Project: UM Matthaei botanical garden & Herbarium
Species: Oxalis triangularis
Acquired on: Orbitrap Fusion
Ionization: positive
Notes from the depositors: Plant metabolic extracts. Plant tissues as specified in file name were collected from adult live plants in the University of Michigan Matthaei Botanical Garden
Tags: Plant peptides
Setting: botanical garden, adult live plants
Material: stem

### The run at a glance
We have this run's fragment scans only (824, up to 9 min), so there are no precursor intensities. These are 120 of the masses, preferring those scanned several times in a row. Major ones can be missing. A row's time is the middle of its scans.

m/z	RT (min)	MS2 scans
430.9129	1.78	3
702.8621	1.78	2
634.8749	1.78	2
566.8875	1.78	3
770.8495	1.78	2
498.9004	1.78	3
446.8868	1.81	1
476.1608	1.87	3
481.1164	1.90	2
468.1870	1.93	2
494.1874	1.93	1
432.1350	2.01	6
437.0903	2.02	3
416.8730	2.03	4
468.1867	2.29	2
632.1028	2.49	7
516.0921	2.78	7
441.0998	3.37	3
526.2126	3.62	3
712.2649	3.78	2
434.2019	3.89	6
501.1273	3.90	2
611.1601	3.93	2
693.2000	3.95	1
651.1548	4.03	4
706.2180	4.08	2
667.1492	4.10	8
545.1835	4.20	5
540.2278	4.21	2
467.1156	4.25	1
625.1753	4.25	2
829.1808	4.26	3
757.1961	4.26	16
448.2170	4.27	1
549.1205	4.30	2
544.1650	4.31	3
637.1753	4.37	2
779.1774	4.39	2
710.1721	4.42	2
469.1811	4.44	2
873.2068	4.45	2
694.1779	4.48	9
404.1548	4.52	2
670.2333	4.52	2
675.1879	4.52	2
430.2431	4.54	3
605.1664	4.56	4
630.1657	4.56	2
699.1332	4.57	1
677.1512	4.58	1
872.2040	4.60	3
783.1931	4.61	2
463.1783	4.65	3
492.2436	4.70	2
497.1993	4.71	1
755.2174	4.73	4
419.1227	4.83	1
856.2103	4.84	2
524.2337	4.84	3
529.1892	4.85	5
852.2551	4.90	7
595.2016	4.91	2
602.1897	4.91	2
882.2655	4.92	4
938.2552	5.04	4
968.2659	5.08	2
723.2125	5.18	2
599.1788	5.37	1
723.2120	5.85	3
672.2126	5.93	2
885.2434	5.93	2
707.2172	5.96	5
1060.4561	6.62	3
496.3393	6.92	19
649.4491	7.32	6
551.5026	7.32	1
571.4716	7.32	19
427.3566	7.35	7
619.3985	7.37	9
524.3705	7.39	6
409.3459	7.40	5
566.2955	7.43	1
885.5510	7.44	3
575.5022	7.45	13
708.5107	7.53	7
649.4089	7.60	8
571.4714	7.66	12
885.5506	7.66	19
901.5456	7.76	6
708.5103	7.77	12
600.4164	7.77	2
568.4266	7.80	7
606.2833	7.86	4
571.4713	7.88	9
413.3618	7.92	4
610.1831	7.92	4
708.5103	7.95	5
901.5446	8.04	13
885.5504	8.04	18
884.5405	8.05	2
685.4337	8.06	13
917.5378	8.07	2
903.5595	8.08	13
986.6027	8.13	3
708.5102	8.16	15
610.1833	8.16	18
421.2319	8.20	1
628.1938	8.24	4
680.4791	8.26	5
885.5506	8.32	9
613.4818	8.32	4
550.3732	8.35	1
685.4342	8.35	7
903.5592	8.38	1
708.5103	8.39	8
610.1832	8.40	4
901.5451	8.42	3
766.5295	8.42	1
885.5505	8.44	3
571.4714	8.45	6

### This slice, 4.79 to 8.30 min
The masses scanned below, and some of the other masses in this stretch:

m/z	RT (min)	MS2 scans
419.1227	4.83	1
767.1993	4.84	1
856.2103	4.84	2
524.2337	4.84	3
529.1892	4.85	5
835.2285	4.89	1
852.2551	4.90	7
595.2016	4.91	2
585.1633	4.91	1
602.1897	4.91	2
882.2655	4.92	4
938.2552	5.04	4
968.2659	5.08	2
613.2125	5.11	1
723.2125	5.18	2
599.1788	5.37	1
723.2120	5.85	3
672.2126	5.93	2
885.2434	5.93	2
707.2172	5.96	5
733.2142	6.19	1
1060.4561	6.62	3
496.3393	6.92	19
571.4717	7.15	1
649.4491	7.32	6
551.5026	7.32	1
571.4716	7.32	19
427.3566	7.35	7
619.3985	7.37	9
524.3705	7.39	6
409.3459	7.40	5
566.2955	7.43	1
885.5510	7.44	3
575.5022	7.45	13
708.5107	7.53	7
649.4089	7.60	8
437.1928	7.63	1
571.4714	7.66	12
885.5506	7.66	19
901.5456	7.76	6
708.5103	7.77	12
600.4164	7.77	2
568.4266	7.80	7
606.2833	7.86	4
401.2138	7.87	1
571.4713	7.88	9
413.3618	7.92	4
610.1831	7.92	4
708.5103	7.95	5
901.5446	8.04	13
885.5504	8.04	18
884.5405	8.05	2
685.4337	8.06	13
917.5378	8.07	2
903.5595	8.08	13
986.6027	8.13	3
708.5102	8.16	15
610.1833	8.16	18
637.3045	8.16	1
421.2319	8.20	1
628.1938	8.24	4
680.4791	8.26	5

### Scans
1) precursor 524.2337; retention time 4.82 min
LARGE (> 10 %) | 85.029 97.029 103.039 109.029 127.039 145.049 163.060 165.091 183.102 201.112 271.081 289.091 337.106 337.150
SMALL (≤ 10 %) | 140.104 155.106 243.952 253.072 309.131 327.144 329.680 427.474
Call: Ion C22H38NO13+, likely [M+NH4]+ of C22H34O13; structure open. (p = 0.98).
Peaks: 85.029 = C4H5O2+ | 97.029 = C5H5O2+ | 103.039 = C4H7O3+ | 109.029 = C6H5O2+ | 127.039 = C6H7O3+ | 145.049 = C6H9O4+ | 155.106 = C9H15O2+ | 163.060 = C6H11O5+ | 165.091 = C10H13O2+ | 183.102 = C10H15O3+ | 201.112 = C10H17O4+ | 253.072 = C12H13O6+ | 271.081 = C12H15O7+ | 289.091 = C12H17O8+ | 327.144 = C16H23O7+ | 337.150 = C14H25O9+

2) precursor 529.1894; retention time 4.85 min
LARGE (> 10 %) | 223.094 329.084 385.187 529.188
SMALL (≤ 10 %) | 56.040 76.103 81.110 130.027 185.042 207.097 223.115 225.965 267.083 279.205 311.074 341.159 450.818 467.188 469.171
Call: Appears at about the same time as scan 1, and the two masses fit one molecule, C22H34O13, as [M+NH4]+ there and [M+Na]+ here. The ion is then C22H34NaO13+.
Peaks: 185.042 = C6H10NaO5+ | 223.094 = C10H16NaO4+ | 267.083 = C11H16NaO6+ | 329.084 = C12H18NaO9+ | 385.187 = C19H29O8+ | 467.188 = C21H32NaO10+ (CH2O3 lost) | 529.188 = C22H34NaO13+ (precursor)

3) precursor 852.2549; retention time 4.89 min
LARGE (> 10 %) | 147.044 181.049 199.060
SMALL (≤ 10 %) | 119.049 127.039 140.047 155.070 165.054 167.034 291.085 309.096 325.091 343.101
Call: Ion C38H46NO21+, likely [M+NH4]+ of C38H42O21; structure open. (p = 0.87). Likely class: Tannins.
Peaks: 147.044 = C9H7O2+ | 155.070 = C8H11O3+ | 165.054 = C9H9O3+ | 167.034 = C8H7O4+ | 181.049 = C9H9O4+ | 199.060 = C9H11O5+ | 291.085 = C15H15O6+ | 309.096 = C15H17O7+

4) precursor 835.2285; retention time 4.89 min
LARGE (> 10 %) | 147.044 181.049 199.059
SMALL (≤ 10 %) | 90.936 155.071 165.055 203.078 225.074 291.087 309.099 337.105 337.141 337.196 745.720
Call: Elutes with scan 3, and the two masses fit one molecule, C38H42O21, as [M+NH4]+ there and [M+H]+ here. So this ion is probably C38H43O21+.
Peaks: 147.044 = C9H7O2+ | 165.055 = C9H9O3+ | 181.049 = C9H9O4+ | 291.087 = C15H15O6+

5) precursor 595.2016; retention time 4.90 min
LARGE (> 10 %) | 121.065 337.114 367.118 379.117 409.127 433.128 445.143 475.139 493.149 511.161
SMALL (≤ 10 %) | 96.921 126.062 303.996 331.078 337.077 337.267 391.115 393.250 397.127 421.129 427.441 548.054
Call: Composition C28H35O14+; not identified further. (p = 0.93).
Peaks: 121.065 = C8H9O+ | 337.077 = C12H17O11+ | 337.114 = C13H21O10+ | 367.118 = C21H19O6+ | 397.127 = C22H21O7+ | 433.128 = C25H21O7+ | 475.139 = C27H23O8+ | 493.149 = C27H25O9+ | 511.161 = C27H27O10+

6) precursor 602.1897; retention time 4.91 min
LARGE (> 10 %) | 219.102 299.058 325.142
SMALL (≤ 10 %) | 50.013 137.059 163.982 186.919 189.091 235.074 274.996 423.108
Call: Candidate ion formulas, none certain: C33H29N3NaO7+ 0.09.

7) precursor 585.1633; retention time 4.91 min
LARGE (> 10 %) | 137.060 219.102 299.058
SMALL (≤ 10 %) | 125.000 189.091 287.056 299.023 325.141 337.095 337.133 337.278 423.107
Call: Tentative composition C26H33O13S+. (p = 0.74).
Peaks: 137.060 = C8H9O2+ | 189.091 = C12H13O2+ | 219.102 = C13H15O3+ | 287.056 = C15H11O6+ | 299.023 = C12H11O7S+ | 299.058 = C13H15O6S+ | 337.095 = C13H21O8S+ | 337.133 = C14H25O7S+ | 423.107 = C23H19O8+

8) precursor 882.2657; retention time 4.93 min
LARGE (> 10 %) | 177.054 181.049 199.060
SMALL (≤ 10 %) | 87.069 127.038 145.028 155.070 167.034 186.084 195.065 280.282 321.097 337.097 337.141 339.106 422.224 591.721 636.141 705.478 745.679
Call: Tentative composition C37H49NNaO22+. Another ion of the same compound would help confirm this. (p = 0.66).
Peaks: 145.028 = C9H5O2+ | 177.054 = C10H9O3+ | 181.049 = C9H9O4+ | 199.060 = C9H11O5+ | 321.097 = C16H17O7+

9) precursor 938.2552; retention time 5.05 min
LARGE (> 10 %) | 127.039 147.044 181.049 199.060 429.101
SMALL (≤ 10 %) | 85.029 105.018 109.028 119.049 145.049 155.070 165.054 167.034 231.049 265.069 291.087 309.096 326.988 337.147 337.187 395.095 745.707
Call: Small ions: 105.018 C3H5O4+, 85.029 C4H5O2+.

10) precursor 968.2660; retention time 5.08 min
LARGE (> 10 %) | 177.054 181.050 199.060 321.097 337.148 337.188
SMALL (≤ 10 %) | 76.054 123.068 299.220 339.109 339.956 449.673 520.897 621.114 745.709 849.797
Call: Tentative composition C42H50NO25+. (p = 0.51).
Peaks: 177.054 = C10H9O3+ | 181.050 = C9H9O4+ | 199.060 = C9H11O5+ | 321.097 = C16H17O7+ | 337.148 = C14H25O9+ | 337.188 = C18H27NO5+• | 339.109 = C16H19O8+ | 621.114 = C20H29O22+

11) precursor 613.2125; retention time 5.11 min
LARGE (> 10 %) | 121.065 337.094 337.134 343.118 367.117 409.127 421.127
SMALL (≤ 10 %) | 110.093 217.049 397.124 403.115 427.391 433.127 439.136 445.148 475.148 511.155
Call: Ion C28H37O15+, likely [M+H]+ of C28H36O15; structure open. (p = 0.89).
Peaks: 121.065 = C8H9O+ | 217.049 = C12H9O4+ | 343.118 = C19H19O6+ | 433.127 = C25H21O7+ | 445.148 = C23H25O9+ | 475.148 = C20H27O13+
Chance of each structure for C28H36O15 [M+H]+: COc1ccc(CCC(=O)c2c(O)c(C3OC(CO)C(O)C(O)C3O)c(O)c(C3OC(CO)C(O)C(O)C3O)c2O)cc1 (in silico): 0.16 | none of these: 0.84

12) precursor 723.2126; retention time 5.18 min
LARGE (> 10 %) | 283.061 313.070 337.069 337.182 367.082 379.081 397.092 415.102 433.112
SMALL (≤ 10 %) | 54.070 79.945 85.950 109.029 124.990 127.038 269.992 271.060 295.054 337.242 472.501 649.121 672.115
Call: Composition C33H39O18+; not identified further. (p = 0.97).
Peaks: 109.029 = C6H5O2+ | 127.038 = C6H7O3+ | 271.060 = C15H11O5+ | 283.061 = C16H11O5+ | 313.070 = C17H13O6+ | 337.182 = C22H25O3+ | 367.082 = C20H15O7+ | 379.081 = C21H15O7+ | 397.092 = C21H17O8+ | 415.102 = C21H19O9+ | 433.112 = C21H21O10+

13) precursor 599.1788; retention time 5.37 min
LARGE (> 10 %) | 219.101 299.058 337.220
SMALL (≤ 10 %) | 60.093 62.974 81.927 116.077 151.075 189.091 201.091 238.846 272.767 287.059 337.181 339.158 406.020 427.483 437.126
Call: Candidate ion formulas, none certain: C27H35O13S+ 0.83. The first would be C27H34O13S as [M+H]+. Under C27H35O13S+: assigned ions: 437.126 C21H25O8S+, 339.158 C21H23O4+, 337.181 C22H25O3+, 299.058 C13H15O6S+, 287.059 C12H15O6S+, 219.101 C13H15O3+, 201.091 C13H13O2+, 189.091 C12H13O2+, 151.075 C9H11O2+.

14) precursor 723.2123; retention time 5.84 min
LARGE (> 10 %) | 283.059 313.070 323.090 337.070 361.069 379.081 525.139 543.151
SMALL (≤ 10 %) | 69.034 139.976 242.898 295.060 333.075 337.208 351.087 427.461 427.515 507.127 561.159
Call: Ion C33H39O18+, likely [M+H]+ of C33H38O18; structure open. (p = 0.71).
Peaks: 283.059 = C16H11O5+ | 295.060 = C17H11O5+ | 313.070 = C17H13O6+ | 323.090 = C19H15O5+ | 333.075 = C20H13O5+ | 337.070 = C19H13O6+ | 351.087 = C20H15O6+ | 361.069 = C21H13O6+ | 379.081 = C21H15O7+ | 525.139 = C27H25O11+ | 543.151 = C27H27O12+ | 561.159 = C27H29O13+

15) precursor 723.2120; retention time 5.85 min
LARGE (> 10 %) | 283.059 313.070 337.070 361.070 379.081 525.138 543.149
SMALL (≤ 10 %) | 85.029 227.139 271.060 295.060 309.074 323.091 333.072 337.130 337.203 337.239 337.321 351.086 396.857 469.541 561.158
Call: Ion C33H39O18+, likely [M+H]+ of C33H38O18; structure open. (p = 0.71).
Peaks: 283.059 = C16H11O5+ | 295.060 = C17H11O5+ | 313.070 = C17H13O6+ | 323.091 = C19H15O5+ | 337.070 = C19H13O6+ | 337.203 = C19H29O5+ | 351.086 = C20H15O6+ | 361.070 = C21H13O6+ | 379.081 = C21H15O7+ | 525.138 = C27H25O11+ | 543.149 = C27H27O12+ | 561.158 = C27H29O13+

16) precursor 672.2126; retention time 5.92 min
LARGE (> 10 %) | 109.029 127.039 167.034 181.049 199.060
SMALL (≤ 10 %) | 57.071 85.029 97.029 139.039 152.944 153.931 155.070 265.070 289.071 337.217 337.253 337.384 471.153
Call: Ion C29H38NO17+, likely [M+NH4]+ of C29H34O17; structure open. (p = 0.87).
Peaks: 85.029 = C4H5O2+ | 109.029 = C6H5O2+ | 127.039 = C6H7O3+ | 139.039 = C7H7O3+ | 155.070 = C8H11O3+ | 167.034 = C8H7O4+ | 181.049 = C9H9O4+ | 199.060 = C9H11O5+ | 265.070 = C13H13O6+ | 337.217 = C23H29O2+ | 337.253 = C24H33O+

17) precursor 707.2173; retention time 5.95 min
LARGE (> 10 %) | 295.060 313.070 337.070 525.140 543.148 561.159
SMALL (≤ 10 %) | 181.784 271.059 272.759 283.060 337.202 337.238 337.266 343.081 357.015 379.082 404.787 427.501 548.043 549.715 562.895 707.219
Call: Ion C33H39O17+, likely [M+H]+ of C33H38O17; structure open. (p = 0.87). Likely class: Flavonoids.
Peaks: 283.060 = C16H11O5+ | 295.060 = C17H11O5+ | 313.070 = C17H13O6+ | 337.070 = C19H13O6+ | 337.202 = C19H29O5+ | 343.081 = C18H15O7+ | 379.082 = C21H15O7+ | 525.140 = C27H25O11+ | 543.148 = C27H27O12+ | 561.159 = C27H29O13+ | 707.219 = C33H39O17+ (precursor)

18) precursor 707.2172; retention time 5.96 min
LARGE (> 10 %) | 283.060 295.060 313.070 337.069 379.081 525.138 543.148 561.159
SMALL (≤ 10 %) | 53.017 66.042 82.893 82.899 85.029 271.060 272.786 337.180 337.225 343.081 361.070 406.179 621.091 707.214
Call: Ion C33H39O17+, likely [M+H]+ of C33H38O17; structure open. (p = 0.87). Likely class: Flavonoids.
Peaks: 283.060 = C16H11O5+ | 295.060 = C17H11O5+ | 313.070 = C17H13O6+ | 343.081 = C18H15O7+ | 361.070 = C21H13O6+ | 379.081 = C21H15O7+ | 525.138 = C27H25O11+ | 543.148 = C27H27O12+ | 561.159 = C27H29O13+ | 707.214 = C33H39O17+ (precursor)

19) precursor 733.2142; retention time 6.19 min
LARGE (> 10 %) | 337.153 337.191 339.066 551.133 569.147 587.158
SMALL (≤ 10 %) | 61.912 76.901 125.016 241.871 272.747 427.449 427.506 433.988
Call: Candidate ion formulas, none certain: C26H41N2O22+ 0.16. Precursor loses C6H10O4 to 587.158.

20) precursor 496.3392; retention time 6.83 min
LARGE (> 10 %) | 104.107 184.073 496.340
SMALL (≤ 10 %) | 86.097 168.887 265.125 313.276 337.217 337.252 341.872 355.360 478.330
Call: Fragments are those of a lysophosphatidylcholine. Mass fits LPC 16:0, C24H50NO7P, as [M+H]+.
Peaks: 86.097 = C5H12N+ | 104.107 = C5H14NO+ | 184.073 = C5H15NO4P+ | 337.252 = C17H38O4P+ | 478.330 = C24H49NO6P+ (H2O lost) | 496.340 = C24H51NO7P+ (precursor)

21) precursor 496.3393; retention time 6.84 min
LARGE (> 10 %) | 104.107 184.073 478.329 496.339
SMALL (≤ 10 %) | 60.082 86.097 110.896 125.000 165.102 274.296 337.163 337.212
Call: [M+H]+ of LPC 16:0, C24H50NO7P (rule-based lipid annotation).
Peaks: 86.097 = C5H12N+ | 104.107 = C5H14NO+ | 184.073 = C5H15NO4P+ | 478.329 = C24H49NO6P+ (H2O lost) | 496.339 = C24H51NO7P+ (precursor)

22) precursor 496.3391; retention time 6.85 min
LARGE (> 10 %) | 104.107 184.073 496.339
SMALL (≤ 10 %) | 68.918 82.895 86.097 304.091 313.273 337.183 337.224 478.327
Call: Lipid: LPC 16:0 (C24H50NO7P, [M+H]+).
Peaks: 86.097 = C5H12N+ | 104.107 = C5H14NO+ | 184.073 = C5H15NO4P+ | 478.327 = C24H49NO6P+ (H2O lost) | 496.339 = C24H51NO7P+ (precursor)

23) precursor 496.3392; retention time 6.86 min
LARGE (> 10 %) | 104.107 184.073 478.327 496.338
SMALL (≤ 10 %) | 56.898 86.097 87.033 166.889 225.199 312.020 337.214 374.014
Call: Lipid: LPC 16:0 (C24H50NO7P, [M+H]+).
Peaks: 86.097 = C5H12N+ | 104.107 = C5H14NO+ | 184.073 = C5H15NO4P+ | 337.214 = C16H34O5P+ | 496.338 = C24H51NO7P+ (precursor)

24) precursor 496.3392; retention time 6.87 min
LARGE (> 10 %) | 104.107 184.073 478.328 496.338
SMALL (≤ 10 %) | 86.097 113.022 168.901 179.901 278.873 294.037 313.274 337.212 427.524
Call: Lipid: LPC 16:0 (C24H50NO7P, [M+H]+).
Peaks: 86.097 = C5H12N+ | 104.107 = C5H14NO+ | 184.073 = C5H15NO4P+ | 478.328 = C24H49NO6P+ (H2O lost) | 496.338 = C24H51NO7P+ (precursor)

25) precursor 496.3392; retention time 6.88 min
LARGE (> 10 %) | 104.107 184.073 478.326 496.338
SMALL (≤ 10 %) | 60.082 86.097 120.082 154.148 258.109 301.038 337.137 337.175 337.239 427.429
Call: Fragments are those of a lysophosphatidylcholine. Mass fits LPC 16:0, C24H50NO7P, as [M+H]+.
Peaks: 86.097 = C5H12N+ | 104.107 = C5H14NO+ | 184.073 = C5H15NO4P+ | 496.338 = C24H51NO7P+ (precursor)

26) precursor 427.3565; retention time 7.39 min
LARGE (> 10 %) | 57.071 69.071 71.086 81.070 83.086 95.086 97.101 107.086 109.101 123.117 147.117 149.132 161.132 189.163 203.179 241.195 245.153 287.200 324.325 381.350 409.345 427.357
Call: Composition C29H47O2+; not identified further. This scan alone may not settle the call. (p = 0.97).
Peaks: 57.071 = C4H9+ | 69.071 = C5H9+ | 71.086 = C5H11+ | 81.070 = C6H9+ | 83.086 = C6H11+ | 95.086 = C7H11+ | 97.101 = C7H13+ | 107.086 = C8H11+ | 109.101 = C8H13+ | 123.117 = C9H15+ | 147.117 = C11H15+ | 149.132 = C11H17+ | 161.132 = C12H17+ | 189.163 = C14H21+ | 203.179 = C15H23+ | 241.195 = C18H25+ | 245.153 = C16H21O2+ | 287.200 = C19H27O2+ | 409.345 = C29H45O+ (H2O lost) | 427.357 = C29H47O2+ (precursor)

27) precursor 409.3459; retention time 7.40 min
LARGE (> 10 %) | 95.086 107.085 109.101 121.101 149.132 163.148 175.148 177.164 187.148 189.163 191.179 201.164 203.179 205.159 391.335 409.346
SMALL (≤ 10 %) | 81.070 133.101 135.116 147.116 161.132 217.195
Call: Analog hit: methyl betulonate | C=C(C)C1CCC2(C(=O)OC)CCC3(C)C(CCC4C5(C)CCC(=O)C(C)(C)C5CCC43C)C12 | [M+H-H2O]+ | delta -42.0106 | -C2H2O. That gives C29H45O+. The scaffold is a hypothesis.
Peaks: 81.070 = C6H9+ | 95.086 = C7H11+ | 107.085 = C8H11+ | 109.101 = C8H13+ | 121.101 = C9H13+ | 133.101 = C10H13+ | 135.116 = C10H15+ | 147.116 = C11H15+ | 149.132 = C11H17+ | 161.132 = C12H17+ | 163.148 = C12H19+ | 175.148 = C13H19+ | 177.164 = C13H21+ | 187.148 = C14H19+ | 189.163 = C14H21+ | 191.179 = C14H23+ | 201.164 = C15H21+ | 203.179 = C15H23+ | 205.159 = C14H21O+ | 217.195 = C16H25+ | 391.335 = C29H43+ (H2O lost) | 409.346 = C29H45O+ (precursor)

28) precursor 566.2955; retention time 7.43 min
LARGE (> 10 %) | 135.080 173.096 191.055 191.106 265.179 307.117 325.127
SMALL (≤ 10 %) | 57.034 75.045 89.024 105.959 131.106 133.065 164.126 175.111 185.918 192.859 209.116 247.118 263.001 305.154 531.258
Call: Ion C29H44NO10+, likely [M+NH4]+ of C29H40O10; structure open. (p = 0.99). Likely class: Benzene and substituted derivatives.
Peaks: 75.045 = C3H7O2+ | 131.106 = C7H15O2+ | 135.080 = C9H11O+ | 173.096 = C12H13O+ | 191.055 = C7H11O6+ | 191.106 = C12H15O2+ | 265.179 = C16H25O3+ | 305.154 = C21H21O2+ | 307.117 = C16H19O6+ | 325.127 = C16H21O7+

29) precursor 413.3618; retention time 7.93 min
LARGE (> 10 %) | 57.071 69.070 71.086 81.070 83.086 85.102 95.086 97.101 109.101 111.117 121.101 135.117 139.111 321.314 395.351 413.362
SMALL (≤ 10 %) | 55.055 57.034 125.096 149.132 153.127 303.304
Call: Composition C25H49O4+; not identified further. (p = 1.00).
Peaks: 55.055 = C4H7+ | 57.034 = C3H5O+ | 57.071 = C4H9+ | 69.070 = C5H9+ | 71.086 = C5H11+ | 81.070 = C6H9+ | 83.086 = C6H11+ | 85.102 = C6H13+ | 95.086 = C7H11+ | 97.101 = C7H13+ | 109.101 = C8H13+ | 111.117 = C8H15+ | 121.101 = C9H13+ | 125.096 = C8H13O+ | 135.117 = C10H15+ | 139.111 = C9H15O+ | 149.132 = C11H17+ | 153.127 = C10H17O+ | 303.304 = C22H39+ | 321.314 = C22H41O+ (C3H8O3 lost) | 395.351 = C25H47O3+ (H2O lost) | 413.362 = C25H49O4+ (precursor)

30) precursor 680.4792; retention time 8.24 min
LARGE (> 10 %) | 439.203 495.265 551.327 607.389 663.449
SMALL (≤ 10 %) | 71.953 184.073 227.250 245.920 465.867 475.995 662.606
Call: Likely Tris(2,4-di-tert-butylphenyl)phosphate, CC(C)(C)c1ccc(OP(=O)(Oc2ccc(C(C)(C)C)cc2C(C)(C)C)Oc2ccc(C(C)(C)C)cc2C(C)(C)C)c(C(C)(C)C)c1 (C42H63O4P, [M+NH4]+). (p = 0.71). Likely class: Organic phosphoric acids and derivatives.
Peaks: 184.073 = C5H15NO4P+ | 439.203 = C26H32O4P+ | 495.265 = C30H40O4P+ | 551.327 = C34H48O4P+ | 607.389 = C38H56O4P+ (C4H11N lost)
Chance of each structure for C42H63O4P [M+NH4]+: Tris(2,4-di-tert-butylphenyl)phosphate, CC(C)(C)c1ccc(OP(=O)(Oc2ccc(C(C)(C)C)cc2C(C)(C)C)Oc2ccc(C(C)(C)C)cc2C(C)(C)C)c(C(C)(C)C)c1: 0.71 | tris(3,5-ditert-butylphenyl) phosphate, CC(C)(C)c1cc(OP(=O)(Oc2cc(C(C)(C)C)cc(C(C)(C)C)c2)Oc2cc(C(C)(C)C)cc(C(C)(C)C)c2)cc(C(C)(C)C)c1: 0.04 | none of these: 0.25

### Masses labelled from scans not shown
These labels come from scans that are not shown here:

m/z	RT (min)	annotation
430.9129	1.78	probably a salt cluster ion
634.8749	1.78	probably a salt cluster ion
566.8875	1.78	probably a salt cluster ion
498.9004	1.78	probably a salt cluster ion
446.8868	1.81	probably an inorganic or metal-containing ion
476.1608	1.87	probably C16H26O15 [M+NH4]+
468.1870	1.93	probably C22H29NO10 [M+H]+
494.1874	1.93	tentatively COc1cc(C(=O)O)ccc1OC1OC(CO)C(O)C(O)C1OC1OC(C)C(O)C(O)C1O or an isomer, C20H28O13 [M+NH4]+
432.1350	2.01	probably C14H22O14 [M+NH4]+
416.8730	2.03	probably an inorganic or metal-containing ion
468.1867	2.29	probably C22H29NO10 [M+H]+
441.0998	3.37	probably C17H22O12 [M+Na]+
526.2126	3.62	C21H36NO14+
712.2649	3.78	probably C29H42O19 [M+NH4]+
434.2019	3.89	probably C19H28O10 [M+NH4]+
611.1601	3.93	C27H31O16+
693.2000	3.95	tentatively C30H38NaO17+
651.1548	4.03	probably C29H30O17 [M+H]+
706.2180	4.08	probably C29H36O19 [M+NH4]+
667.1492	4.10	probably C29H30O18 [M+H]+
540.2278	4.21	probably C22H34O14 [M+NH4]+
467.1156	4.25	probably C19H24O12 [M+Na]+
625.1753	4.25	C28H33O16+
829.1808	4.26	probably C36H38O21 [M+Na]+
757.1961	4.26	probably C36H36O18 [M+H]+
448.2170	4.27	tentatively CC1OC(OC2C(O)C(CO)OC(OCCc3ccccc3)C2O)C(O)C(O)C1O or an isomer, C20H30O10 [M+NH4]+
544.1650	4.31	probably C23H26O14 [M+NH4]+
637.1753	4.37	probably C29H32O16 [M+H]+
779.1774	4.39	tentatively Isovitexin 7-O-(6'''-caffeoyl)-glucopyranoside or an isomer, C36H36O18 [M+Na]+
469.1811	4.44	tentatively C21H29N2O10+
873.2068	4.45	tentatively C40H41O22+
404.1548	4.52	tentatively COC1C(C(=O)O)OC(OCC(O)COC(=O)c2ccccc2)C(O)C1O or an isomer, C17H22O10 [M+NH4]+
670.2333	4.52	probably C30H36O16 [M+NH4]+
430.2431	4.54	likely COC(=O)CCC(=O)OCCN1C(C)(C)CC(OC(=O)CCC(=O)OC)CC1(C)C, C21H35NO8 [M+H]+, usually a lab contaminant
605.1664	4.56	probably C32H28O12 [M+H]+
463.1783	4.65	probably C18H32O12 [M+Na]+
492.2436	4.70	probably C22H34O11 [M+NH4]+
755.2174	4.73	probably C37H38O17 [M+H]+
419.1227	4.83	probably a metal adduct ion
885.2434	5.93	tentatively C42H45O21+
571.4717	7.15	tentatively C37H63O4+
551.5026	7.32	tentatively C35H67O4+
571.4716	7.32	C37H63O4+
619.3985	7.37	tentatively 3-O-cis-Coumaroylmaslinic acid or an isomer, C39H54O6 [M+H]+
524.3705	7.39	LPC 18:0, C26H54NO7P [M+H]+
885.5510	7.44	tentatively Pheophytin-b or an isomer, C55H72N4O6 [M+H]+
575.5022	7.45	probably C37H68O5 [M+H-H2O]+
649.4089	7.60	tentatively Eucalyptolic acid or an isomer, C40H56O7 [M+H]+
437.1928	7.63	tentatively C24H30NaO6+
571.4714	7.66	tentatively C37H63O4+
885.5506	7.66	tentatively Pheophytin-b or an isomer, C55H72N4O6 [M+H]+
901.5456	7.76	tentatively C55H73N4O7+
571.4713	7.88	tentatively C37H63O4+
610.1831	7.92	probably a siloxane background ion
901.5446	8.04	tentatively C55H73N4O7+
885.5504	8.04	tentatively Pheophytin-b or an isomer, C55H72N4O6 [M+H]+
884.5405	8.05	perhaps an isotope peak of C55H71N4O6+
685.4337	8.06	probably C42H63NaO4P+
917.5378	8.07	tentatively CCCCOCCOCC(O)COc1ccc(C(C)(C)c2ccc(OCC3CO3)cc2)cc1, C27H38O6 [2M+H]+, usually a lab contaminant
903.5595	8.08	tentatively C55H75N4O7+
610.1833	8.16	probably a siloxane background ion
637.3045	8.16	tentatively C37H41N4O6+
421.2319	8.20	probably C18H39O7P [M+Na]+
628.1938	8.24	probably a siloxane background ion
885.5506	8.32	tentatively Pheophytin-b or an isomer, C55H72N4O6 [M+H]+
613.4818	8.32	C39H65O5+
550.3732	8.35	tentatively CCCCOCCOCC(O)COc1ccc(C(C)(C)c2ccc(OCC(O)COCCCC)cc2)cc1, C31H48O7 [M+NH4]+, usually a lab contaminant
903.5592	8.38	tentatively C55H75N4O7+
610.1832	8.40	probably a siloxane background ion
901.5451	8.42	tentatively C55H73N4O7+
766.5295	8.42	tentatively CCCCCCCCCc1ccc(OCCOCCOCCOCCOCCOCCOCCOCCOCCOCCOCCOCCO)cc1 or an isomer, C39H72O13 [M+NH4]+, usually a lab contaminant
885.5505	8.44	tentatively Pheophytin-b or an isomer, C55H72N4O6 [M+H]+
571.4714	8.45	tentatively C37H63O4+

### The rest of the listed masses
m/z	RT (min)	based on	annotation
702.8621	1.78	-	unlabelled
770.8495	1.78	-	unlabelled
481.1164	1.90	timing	probably [M+Na]+ of the molecule that gives 476.1608 (C16H26O15)
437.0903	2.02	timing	probably [M+Na]+ of the molecule that gives 432.1350 (C14H22O14)
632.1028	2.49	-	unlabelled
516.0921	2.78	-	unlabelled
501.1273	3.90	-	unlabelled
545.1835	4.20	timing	probably [M+Na]+ of the molecule that gives 540.2278 (C22H34O14)
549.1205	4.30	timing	probably [M+Na]+ of the molecule that gives 544.1650 (C23H26O14)
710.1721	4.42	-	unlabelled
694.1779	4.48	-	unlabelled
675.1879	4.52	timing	probably [M+Na]+ of the molecule that gives 670.2333 (C30H36O16)
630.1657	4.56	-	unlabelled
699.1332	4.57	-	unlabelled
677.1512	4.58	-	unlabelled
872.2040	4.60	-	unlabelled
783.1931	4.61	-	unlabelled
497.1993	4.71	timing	probably [M+Na]+ of the molecule that gives 492.2436 (C22H34O11)
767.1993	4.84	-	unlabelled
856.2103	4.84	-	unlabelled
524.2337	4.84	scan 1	probably C22H34O13 [M+NH4]+
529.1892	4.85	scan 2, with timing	probably [M+Na]+ of the molecule that gives 524.2337 (C22H34O13)
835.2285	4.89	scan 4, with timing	probably [M+H]+ of the molecule that gives 852.2551 (C38H42O21)
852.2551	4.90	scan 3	probably C38H42O21 [M+NH4]+
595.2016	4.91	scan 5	C28H35O14+
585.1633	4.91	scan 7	tentatively C26H33O13S+
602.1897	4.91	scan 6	unlabelled
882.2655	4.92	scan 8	tentatively C37H49NNaO22+
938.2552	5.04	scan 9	unlabelled
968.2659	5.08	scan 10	tentatively C42H50NO25+
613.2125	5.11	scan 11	probably C28H36O15 [M+H]+
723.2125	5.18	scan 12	C33H39O18+
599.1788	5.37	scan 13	unlabelled
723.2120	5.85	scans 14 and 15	probably C33H38O18 [M+H]+
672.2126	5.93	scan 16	probably C29H34O17 [M+NH4]+
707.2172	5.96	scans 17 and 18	probably C33H38O17 [M+H]+
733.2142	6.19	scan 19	unlabelled
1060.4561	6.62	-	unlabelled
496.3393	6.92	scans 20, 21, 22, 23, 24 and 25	LPC 16:0, C24H50NO7P [M+H]+
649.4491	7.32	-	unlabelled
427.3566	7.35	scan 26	probably C29H47O2+
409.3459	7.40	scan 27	C29H45O+
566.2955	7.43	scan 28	probably C29H40O10 [M+NH4]+
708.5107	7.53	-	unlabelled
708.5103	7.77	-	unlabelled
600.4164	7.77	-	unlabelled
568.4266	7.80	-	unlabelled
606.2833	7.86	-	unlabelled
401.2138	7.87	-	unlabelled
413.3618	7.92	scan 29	C25H49O4+
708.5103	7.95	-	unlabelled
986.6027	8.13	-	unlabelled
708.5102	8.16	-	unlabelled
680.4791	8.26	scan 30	likely Tris(2,4-di-tert-butylphenyl)phosphate, C42H63O4P [M+NH4]+, usually a lab contaminant
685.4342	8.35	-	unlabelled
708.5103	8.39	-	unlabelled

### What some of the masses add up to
- At 1.87 min, 2 masses probably come from one molecule, C16H26O15: 476.1608 [M+NH4]+ and 481.1164 [M+Na]+.
- At 2.01 min, 2 masses probably come from one molecule, C14H22O14: 432.1350 [M+NH4]+ and 437.0903 [M+Na]+.
- At 4.21 min, 2 masses probably come from one molecule, C22H34O14: 540.2278 [M+NH4]+ and 545.1835 [M+Na]+.
- At 4.31 min, 2 masses probably come from one molecule, C23H26O14: 544.1650 [M+NH4]+ and 549.1205 [M+Na]+.
- At 4.52 min, 2 masses probably come from one molecule, C30H36O16: 670.2333 [M+NH4]+ and 675.1879 [M+Na]+.
- At 4.70 min, 2 masses probably come from one molecule, C22H34O11: 492.2436 [M+NH4]+ and 497.1993 [M+Na]+.
- At 4.84 min, 2 masses probably come from one molecule, C22H34O13: 524.2337 [M+NH4]+ and 529.1892 [M+Na]+.
- At 4.90 min, 2 masses probably come from one molecule, C38H42O21: 852.2551 [M+NH4]+ and 835.2285 [M+H]+.